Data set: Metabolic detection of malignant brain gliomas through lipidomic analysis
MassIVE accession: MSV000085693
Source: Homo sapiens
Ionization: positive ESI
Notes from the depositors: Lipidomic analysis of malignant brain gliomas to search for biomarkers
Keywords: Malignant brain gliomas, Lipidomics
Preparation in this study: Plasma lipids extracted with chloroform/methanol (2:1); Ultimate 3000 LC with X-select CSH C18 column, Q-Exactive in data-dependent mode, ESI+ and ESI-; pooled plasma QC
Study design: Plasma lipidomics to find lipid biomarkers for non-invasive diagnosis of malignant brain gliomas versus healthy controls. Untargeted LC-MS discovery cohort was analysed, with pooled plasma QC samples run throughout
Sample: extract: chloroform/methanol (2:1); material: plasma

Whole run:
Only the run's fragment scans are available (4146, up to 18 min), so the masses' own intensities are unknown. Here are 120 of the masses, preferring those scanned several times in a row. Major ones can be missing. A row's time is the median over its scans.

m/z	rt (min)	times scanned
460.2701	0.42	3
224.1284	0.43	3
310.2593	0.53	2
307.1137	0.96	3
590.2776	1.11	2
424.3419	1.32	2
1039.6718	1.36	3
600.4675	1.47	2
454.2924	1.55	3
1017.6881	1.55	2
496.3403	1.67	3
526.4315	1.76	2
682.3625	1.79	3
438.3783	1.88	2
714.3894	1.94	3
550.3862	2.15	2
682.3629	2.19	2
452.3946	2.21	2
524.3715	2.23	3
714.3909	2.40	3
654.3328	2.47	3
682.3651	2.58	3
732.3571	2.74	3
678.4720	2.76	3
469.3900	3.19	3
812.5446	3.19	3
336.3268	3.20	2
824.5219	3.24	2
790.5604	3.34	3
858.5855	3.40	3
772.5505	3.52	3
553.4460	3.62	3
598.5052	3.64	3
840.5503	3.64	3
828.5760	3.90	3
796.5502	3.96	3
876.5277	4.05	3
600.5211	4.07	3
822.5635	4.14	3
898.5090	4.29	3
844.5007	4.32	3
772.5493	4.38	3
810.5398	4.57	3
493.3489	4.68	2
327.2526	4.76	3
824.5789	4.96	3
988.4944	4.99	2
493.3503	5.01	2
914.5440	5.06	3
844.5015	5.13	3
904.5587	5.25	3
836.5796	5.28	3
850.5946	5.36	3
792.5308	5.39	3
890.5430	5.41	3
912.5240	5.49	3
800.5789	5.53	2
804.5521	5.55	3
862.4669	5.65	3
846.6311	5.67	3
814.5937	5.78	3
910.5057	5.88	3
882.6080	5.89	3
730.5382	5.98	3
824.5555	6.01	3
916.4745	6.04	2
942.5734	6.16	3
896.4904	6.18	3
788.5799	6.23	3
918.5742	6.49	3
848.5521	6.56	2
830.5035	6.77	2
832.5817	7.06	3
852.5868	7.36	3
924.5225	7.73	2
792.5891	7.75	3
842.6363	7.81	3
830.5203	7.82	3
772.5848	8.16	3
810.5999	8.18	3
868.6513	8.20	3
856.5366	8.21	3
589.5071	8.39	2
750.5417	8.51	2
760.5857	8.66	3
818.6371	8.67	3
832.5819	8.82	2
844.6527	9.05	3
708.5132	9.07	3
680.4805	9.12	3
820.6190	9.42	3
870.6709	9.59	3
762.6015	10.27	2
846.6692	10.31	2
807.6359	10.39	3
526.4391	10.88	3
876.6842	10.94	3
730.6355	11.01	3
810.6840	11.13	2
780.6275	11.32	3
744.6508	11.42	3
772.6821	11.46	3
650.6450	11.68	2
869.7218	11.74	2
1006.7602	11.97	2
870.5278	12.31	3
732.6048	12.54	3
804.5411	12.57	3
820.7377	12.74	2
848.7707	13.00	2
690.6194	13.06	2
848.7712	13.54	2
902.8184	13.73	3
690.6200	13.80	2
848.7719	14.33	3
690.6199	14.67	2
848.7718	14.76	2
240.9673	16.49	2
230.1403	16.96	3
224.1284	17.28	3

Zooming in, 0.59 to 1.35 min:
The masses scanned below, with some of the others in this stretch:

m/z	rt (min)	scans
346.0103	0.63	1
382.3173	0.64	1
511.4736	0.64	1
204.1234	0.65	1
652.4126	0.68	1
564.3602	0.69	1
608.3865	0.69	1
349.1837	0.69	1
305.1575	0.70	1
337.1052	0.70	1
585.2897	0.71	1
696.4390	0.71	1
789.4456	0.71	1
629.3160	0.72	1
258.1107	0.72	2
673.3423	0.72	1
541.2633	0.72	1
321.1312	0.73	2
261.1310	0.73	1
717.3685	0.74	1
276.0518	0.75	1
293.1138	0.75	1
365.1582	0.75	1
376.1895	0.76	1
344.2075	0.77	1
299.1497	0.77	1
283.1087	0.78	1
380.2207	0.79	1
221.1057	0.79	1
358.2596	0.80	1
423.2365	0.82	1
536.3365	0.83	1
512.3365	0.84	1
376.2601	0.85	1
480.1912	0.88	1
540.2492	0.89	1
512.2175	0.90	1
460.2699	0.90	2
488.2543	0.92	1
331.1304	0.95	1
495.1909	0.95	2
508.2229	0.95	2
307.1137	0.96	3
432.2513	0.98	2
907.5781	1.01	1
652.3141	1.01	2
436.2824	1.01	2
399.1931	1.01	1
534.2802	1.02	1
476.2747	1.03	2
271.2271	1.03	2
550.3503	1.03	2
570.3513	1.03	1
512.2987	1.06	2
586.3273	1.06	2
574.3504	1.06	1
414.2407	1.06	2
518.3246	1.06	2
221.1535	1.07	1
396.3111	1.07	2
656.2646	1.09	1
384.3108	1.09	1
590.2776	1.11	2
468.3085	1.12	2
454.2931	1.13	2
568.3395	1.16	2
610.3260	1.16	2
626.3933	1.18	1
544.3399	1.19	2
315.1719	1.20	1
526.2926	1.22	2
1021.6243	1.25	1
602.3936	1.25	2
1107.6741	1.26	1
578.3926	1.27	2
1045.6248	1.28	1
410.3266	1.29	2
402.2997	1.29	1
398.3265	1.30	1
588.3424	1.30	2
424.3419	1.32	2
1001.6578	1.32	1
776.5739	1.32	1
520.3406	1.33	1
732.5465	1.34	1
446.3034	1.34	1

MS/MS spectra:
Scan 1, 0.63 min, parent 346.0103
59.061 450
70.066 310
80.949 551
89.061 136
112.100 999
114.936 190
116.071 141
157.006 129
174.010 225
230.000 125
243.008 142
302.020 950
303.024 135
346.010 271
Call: Probably not a sample metabolite as such: iron adduct ion, FeC10H14N2O8+.

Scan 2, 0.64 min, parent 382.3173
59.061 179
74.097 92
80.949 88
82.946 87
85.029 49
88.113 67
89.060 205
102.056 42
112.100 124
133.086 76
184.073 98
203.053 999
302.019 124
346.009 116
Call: Low-mass fragments fit 89.060 C4H9O2+, 88.113 C5H14N+, 74.097 C4H12N+, 59.061 C2H7N2+. No formula scored well. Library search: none.

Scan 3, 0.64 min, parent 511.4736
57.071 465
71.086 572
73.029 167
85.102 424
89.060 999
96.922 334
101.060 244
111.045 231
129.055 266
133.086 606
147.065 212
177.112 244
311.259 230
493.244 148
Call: Tentative composition C32H63O4+. Likely class: Fatty Acyls. This scan alone may not settle the call.
Peak assignments:
57.071 = C4H9+
71.086 = C5H11+
73.029 = C3H5O2+
85.102 = C6H13+
101.060 = C5H9O2+
111.045 = C6H7O2+
129.055 = C6H9O3+
147.065 = C6H11O4+
311.259 = C19H35O3+

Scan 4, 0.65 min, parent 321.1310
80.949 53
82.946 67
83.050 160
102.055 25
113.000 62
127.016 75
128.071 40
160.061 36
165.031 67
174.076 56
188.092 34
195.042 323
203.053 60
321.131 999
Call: Low-mass fragments fit 102.055 C4H8NO2+. No formula scored well. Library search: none.

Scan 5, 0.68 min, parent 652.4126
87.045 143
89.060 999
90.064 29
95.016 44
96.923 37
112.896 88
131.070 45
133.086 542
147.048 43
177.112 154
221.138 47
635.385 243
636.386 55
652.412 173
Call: Level 3: C28H58O15 | [M+NH4]+ | HO-PEG14-OH or isomer | OCCOCCOCCOCCOCCOCCOCCOCCOCCOCCOCCOCCOCCOCCO.
Peak assignments:
87.045 = C4H7O2+
89.060 = C4H9O2+
131.070 = C6H11O3+
133.086 = C6H13O3+
177.112 = C8H17O4+
221.138 = C10H21O5+
635.385 = C28H59O15+ (NH3 lost)
652.412 = precursor

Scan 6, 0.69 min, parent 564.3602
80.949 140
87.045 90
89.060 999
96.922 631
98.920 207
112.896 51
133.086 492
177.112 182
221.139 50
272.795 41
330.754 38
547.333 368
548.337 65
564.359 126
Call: [M+NH4]+ of C24H50O13: dodecaethylene glycol, OCCOCCOCCOCCOCCOCCOCCOCCOCCOCCOCCOCCO. Likely class: Organooxygen compounds.
Candidates for C24H50O13 [M+NH4]+, with the chance of each:
dodecaethylene glycol, OCCOCCOCCOCCOCCOCCOCCOCCOCCOCCOCCOCCO: 0.90
something else: 0.10
Peak assignments:
87.045 = C4H7O2+
89.060 = C4H9O2+ (*CCOCCO)
133.086 = C6H13O3+ (*CCOCCOCCO)
177.112 = C8H17O4+ (*CCOCCOCCOCCO)
221.139 = C10H21O5+ (*CCOCCOCCOCCOCCO)
547.333 = C24H51O13+ (NH3 lost)
564.359 = precursor

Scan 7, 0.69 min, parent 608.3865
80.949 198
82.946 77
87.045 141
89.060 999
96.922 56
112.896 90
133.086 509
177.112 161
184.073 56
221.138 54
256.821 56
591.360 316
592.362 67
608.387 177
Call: Likely HO-PEG13-OH, OCCOCCOCCOCCOCCOCCOCCOCCOCCOCCOCCOCCOCCO (C26H54O14, [M+NH4]+). Likely class: Organooxygen compounds.
Candidates for C26H54O14 [M+NH4]+, with the chance of each:
HO-PEG13-OH, OCCOCCOCCOCCOCCOCCOCCOCCOCCOCCOCCOCCOCCO: 0.79
something else: 0.21
Peak assignments:
87.045 = C4H7O2+
89.060 = C4H9O2+ (*CCOCCO)
133.086 = C6H13O3+ (*CCOCCOCCO)
177.112 = C8H17O4+ (*CCOCCOCCOCCO)
221.138 = C10H21O5+ (*CCOCCOCCOCCOCCO)
591.360 = C26H55O14+ (NH3 lost)
608.387 = precursor

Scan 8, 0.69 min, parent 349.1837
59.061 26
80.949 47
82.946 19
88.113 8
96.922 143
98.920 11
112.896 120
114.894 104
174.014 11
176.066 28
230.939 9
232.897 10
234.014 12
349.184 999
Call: Low-mass fragments fit 88.113 C5H14N+, 59.061 C2H7N2+. No formula scored well. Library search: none.

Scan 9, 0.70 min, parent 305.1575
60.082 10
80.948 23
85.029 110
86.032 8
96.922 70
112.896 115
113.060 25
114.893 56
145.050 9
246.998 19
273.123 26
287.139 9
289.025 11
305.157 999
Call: Low-mass fragments fit 85.029 C4H5O2+, 60.082 C3H10N+. No formula scored well. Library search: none.

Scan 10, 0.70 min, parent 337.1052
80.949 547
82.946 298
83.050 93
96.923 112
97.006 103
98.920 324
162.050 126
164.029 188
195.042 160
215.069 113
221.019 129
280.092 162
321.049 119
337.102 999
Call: No formula scored well. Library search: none.

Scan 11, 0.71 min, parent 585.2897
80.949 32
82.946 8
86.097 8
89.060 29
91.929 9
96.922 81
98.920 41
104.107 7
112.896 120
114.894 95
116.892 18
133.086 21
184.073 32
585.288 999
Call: Appears at about the same time as scan 6, and the two masses fit one molecule, C24H50O13, as [M+NH4]+ there and [M+K]+ here. Going by this scan only: Low-mass fragments fit 104.107 C5H14NO+, 89.060 C4H9O2+, 86.097 C5H12N+. No formula scored well. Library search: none.

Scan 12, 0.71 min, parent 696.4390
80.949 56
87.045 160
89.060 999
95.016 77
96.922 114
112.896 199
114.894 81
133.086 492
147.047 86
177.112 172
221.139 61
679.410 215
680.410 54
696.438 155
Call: Likely HO-PEG15-OH, OCCOCCOCCOCCOCCOCCOCCOCCOCCOCCOCCOCCOCCOCCOCCO (C30H62O16, [M+NH4]+). Likely class: Organooxygen compounds.
Candidates for C30H62O16 [M+NH4]+, with the chance of each:
HO-PEG15-OH, OCCOCCOCCOCCOCCOCCOCCOCCOCCOCCOCCOCCOCCOCCOCCO: 0.85
something else: 0.15
Peak assignments:
87.045 = C4H7O2+
89.060 = C4H9O2+ (*CCOCCO)
133.086 = C6H13O3+ (*CCOCCOCCO)
177.112 = C8H17O4+ (*CCOCCOCCOCCO)
221.139 = C10H21O5+ (*CCOCCOCCOCCOCCO)
679.410 = C30H63O16+ (NH3 lost)
696.438 = precursor

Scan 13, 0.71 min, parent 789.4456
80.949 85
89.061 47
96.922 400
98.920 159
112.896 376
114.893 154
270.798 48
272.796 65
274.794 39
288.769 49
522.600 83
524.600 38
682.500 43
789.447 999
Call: Tentative composition C34H70NaO18+. Another ion of the same compound would help confirm this. Much of the strong signal is not assigned to this ion.

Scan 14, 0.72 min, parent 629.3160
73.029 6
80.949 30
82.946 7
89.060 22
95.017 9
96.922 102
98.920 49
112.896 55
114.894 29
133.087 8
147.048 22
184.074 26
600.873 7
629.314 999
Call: Appears at about the same time as scan 7, and together they fit one molecule, C26H54O14, as [M+NH4]+ there and [M+K]+ here. The ion is then C26H54KO14+.

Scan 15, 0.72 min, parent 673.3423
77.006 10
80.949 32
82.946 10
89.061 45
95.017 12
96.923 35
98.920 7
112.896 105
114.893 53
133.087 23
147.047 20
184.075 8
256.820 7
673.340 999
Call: Comes out with scan 5, and together they fit one molecule, C28H58O15, as [M+NH4]+ there and [M+K]+ here. That would make the ion C28H58KO15+.

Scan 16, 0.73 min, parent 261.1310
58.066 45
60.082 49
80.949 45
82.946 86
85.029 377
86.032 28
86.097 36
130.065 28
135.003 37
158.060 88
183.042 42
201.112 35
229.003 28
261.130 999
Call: Low-mass fragments fit 86.097 C5H12N+, 60.082 C3H10N+, 58.066 C3H8N+. No formula scored well. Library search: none.

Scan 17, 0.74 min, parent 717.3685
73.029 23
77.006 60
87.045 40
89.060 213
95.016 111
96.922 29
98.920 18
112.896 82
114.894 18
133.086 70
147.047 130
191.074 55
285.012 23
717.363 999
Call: Elutes with scan 12, and together they fit one molecule, C30H62O16, as [M+NH4]+ there and [M+K]+ here. Without that clue: Low-mass fragments fit 89.060 C4H9O2+, 87.045 C4H7O2+, 73.029 C3H5O2+. No formula scored well. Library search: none.

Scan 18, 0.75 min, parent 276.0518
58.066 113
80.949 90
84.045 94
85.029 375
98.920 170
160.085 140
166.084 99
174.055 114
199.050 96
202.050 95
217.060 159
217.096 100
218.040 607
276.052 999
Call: Low-mass fragments fit 85.029 C4H5O2+, 58.066 C3H8N+. No formula scored well. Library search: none.

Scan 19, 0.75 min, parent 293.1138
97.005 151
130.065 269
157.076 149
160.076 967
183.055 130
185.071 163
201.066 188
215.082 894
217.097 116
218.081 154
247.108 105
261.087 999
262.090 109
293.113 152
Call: Probably not a sample metabolite as such: calcium adduct ion, CaC11H22N2O3Na+.

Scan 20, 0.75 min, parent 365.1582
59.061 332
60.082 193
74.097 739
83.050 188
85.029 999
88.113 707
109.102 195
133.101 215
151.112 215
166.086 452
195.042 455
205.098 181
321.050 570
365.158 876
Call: Low-mass fragments fit 133.101 C10H13+, 109.102 C8H13+, 88.113 C5H14N+, 85.029 C4H5O2+, 74.097 C4H12N+, 60.082 C3H10N+, 59.061 C2H7N2+. No formula scored well. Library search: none.

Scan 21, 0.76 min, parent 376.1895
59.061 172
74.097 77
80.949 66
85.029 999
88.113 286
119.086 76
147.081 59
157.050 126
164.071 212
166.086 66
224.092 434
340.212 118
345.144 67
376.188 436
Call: Low-mass fragments fit 119.086 C9H11+, 88.113 C5H14N+, 85.029 C4H5O2+, 74.097 C4H12N+, 59.061 C2H7N2+. No formula scored well. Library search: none.

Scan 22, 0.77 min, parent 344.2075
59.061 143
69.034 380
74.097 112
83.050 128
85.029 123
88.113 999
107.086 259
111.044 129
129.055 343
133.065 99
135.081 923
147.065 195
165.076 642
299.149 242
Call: Tentative composition C17H30NO6+. This spectrum alone may not be enough to confirm it.
Peak assignments:
69.034 = C4H5O+
74.097 = C4H12N+
83.050 = C5H7O+
85.029 = C4H5O2+
88.113 = C5H14N+
107.086 = C8H11+
111.044 = C6H7O2+
129.055 = C6H9O3+
133.065 = C9H9O+
135.081 = C9H11O+
147.065 = C6H11O4+
165.076 = C6H13O5+
299.149 = C15H23O6+ (C2H7N lost)

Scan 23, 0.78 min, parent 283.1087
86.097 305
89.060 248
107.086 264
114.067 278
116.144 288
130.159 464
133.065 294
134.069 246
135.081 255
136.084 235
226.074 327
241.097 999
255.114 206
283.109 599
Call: Tentative composition C16H15N2O3+. This spectrum alone may not be enough to confirm it.
Peak assignments:
107.086 = C8H11+
133.065 = C9H9O+
135.081 = C9H11O+
226.074 = C13H10N2O2+•
241.097 = C14H13N2O2+ (C2H2O lost)
255.114 = C15H15N2O2+ (CO lost)
283.109 = precursor

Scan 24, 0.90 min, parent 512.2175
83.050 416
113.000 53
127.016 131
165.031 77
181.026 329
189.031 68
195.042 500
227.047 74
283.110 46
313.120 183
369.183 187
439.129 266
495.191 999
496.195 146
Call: Losses from the precursor: NH3 to 495.191. Candidate ion formulas, none certain: C21H40NO9P2+, score 0.55; C28H31N3NaO5+, score 0.09. Under C21H40NO9P2+: assigned ions: 495.191 C21H37O9P2+, 439.129 C17H29O9P2+, 369.183 C19H30O5P+, 313.120 C15H22O5P+, 283.110 C14H20O4P+, 227.047 C10H12O4P+, 195.042 C6H12O5P+, 189.031 C7H10O4P+, 181.026 C5H10O5P+, 165.031 C5H10O4P+, 127.016 C2H8O4P+, 113.000 CH6O4P+, 83.050 C5H7O+. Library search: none.

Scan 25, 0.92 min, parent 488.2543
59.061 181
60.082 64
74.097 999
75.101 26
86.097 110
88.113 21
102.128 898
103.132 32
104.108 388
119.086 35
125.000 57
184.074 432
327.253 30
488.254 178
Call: Low-mass fragments fit 104.108 C5H14NO+, 102.128 C6H16N+, 86.097 C5H12N+, 74.097 C4H12N+, 60.082 C3H10N+, 59.061 C2H7N2+. No formula scored well. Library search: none.

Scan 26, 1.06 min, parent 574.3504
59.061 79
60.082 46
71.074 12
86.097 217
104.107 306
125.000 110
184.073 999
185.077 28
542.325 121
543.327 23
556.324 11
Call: Tentative composition C29H53NO8P+.
Peak assignments:
60.082 = C3H10N+
86.097 = C5H12N+
104.107 = C5H14NO+
125.000 = C2H6O4P+
542.325 = C28H49NO7P+ (CH4O lost)

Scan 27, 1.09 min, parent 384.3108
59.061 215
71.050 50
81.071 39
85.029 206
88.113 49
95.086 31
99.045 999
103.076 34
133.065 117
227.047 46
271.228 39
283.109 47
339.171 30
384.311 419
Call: Probably CAR 15:1, C22H42NO4, as [M]+.
Peak assignments:
71.050 = C4H7O+
85.029 = C4H5O2+
88.113 = C5H14N+
99.045 = C5H7O2+
133.065 = C9H9O+
384.311 = precursor

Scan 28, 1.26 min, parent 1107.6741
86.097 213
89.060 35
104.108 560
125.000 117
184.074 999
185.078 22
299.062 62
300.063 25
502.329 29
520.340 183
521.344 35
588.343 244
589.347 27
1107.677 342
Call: Low-mass fragments fit 104.108 C5H14NO+, 86.097 C5H12N+. No formula scored well. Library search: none.

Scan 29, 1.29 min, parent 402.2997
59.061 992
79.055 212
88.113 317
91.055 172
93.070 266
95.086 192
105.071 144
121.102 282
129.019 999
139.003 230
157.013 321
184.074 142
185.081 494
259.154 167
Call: Tentative composition C25H40NO3+. Another ion of the same compound would help confirm this. Much of the strong signal is not assigned to this ion.

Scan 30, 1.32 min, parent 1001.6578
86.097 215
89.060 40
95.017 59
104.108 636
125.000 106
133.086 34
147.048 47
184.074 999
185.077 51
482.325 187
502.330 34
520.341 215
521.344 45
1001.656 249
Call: Low-mass fragments fit 104.108 C5H14NO+, 86.097 C5H12N+. No formula scored well. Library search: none.

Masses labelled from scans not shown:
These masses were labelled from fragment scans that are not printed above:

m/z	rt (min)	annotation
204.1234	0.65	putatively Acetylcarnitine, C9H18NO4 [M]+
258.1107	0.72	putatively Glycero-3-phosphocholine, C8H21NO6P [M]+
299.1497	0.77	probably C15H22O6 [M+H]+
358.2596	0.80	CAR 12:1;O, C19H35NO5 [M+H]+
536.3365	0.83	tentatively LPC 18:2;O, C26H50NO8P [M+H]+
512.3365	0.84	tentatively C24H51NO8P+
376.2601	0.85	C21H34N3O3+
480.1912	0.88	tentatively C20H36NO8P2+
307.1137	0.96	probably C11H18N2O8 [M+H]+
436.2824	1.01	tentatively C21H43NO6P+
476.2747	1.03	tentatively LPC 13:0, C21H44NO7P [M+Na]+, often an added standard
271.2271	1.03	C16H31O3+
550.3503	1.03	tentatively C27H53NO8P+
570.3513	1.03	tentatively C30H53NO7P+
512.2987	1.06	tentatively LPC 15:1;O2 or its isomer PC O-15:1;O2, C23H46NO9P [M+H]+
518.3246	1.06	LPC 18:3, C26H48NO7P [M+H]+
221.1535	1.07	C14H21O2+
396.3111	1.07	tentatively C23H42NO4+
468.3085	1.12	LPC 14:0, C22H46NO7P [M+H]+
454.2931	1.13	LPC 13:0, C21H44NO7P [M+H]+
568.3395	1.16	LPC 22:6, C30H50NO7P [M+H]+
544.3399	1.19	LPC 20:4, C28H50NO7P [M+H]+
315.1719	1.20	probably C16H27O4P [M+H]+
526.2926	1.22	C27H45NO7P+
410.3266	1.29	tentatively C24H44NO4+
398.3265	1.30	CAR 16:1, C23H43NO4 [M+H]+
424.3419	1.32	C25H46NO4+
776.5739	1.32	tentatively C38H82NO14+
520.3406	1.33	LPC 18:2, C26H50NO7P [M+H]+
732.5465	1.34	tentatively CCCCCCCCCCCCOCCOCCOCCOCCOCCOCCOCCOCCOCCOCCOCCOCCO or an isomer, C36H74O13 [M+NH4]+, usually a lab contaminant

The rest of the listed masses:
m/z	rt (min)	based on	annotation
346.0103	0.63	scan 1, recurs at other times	probably an iron adduct ion (perhaps background, or a peak's tail)
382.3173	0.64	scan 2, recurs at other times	unassigned (perhaps background, or a peak's tail)
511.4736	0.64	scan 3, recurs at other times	tentatively C32H63O4+ (perhaps background, or a peak's tail)
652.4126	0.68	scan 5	tentatively HO-PEG14-OH or an isomer, C28H58O15 [M+NH4]+, usually a lab contaminant
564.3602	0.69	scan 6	dodecaethylene glycol, C24H50O13 [M+NH4]+, usually a lab contaminant
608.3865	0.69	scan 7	likely HO-PEG13-OH, C26H54O14 [M+NH4]+, usually a lab contaminant
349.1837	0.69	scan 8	unassigned
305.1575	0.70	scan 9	unassigned
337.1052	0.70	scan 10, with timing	probably [M+K]+ of the molecule that gives 299.1497 (C15H22O6)
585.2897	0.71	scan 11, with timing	probably [M+K]+ of the molecule that gives 564.3602 (dodecaethylene glycol), usually a lab contaminant
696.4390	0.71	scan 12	likely HO-PEG15-OH, C30H62O16 [M+NH4]+, usually a lab contaminant
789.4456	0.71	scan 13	tentatively C34H70NaO18+ (the spectrum may be mixed)
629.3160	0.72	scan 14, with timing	probably [M+K]+ of the molecule that gives 608.3865 (likely HO-PEG13-OH), usually a lab contaminant
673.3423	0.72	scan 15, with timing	probably [M+K]+ of the molecule that gives 652.4126 (tentatively HO-PEG14-OH or an isomer), usually a lab contaminant
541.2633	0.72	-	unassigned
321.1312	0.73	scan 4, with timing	probably [M+Na]+ of the molecule that gives 299.1497 (C15H22O6)
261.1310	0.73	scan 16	unassigned
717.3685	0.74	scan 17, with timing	probably [M+K]+ of the molecule that gives 696.4390 (likely HO-PEG15-OH), usually a lab contaminant
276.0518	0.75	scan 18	unassigned
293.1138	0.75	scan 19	probably a calcium adduct ion
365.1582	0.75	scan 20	unassigned
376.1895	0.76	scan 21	unassigned
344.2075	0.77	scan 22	tentatively C17H30NO6+
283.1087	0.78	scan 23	tentatively C16H15N2O3+
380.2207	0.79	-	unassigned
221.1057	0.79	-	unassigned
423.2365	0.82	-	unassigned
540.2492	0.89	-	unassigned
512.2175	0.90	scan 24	unassigned
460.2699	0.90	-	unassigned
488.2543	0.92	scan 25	unassigned
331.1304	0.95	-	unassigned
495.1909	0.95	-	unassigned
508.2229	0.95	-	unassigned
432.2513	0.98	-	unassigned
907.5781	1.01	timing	probably [2M+H]+ of the molecule that gives 476.2747 (tentatively LPC 13:0), often an added standard
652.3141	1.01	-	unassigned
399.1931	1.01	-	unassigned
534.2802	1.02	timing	probably [M+Na]+ of the molecule that gives 512.2987 (tentatively LPC 15:1;O2 or its isomer PC O-15:1;O2)
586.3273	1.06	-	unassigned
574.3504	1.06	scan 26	tentatively C29H53NO8P+
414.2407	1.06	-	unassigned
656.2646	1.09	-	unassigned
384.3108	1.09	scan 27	likely CAR 15:1, C22H42NO4 [M]+
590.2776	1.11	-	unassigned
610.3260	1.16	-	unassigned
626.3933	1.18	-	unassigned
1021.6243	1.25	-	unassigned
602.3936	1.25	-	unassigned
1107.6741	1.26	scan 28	unassigned
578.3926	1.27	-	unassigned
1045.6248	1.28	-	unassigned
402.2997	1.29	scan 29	tentatively C25H40NO3+ (the spectrum may be mixed)
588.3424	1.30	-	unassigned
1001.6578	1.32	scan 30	unassigned
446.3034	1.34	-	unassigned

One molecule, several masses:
- At 0.68 min, 2 masses probably come from one molecule, tentatively HO-PEG14-OH or an isomer (C28H58O15), usually a lab contaminant: 652.4126 [M+NH4]+ and 673.3423 [M+K]+.
- At 0.69 min, 2 masses probably come from one molecule, dodecaethylene glycol (C24H50O13), usually a lab contaminant: 564.3602 [M+NH4]+ and 585.2897 [M+K]+.
- At 0.69 min, 2 masses probably come from one molecule, likely HO-PEG13-OH (C26H54O14), usually a lab contaminant: 608.3865 [M+NH4]+ and 629.3160 [M+K]+.
- At 0.71 min, 2 masses probably come from one molecule, likely HO-PEG15-OH (C30H62O16), usually a lab contaminant: 696.4390 [M+NH4]+ and 717.3685 [M+K]+.
- At 0.77 min, 3 masses probably come from one molecule, C15H22O6: 299.1497 [M+H]+, 321.1312 [M+Na]+ and 337.1052 [M+K]+.
- At 1.03 min, 2 masses probably come from one molecule, tentatively LPC 13:0 (C21H44NO7P), often an added standard: 476.2747 [M+Na]+ and 907.5781 [2M+H]+.
- At 1.06 min, 2 masses probably come from one molecule, tentatively LPC 15:1;O2 or its isomer PC O-15:1;O2 (C23H46NO9P): 512.2987 [M+H]+ and 534.2802 [M+Na]+.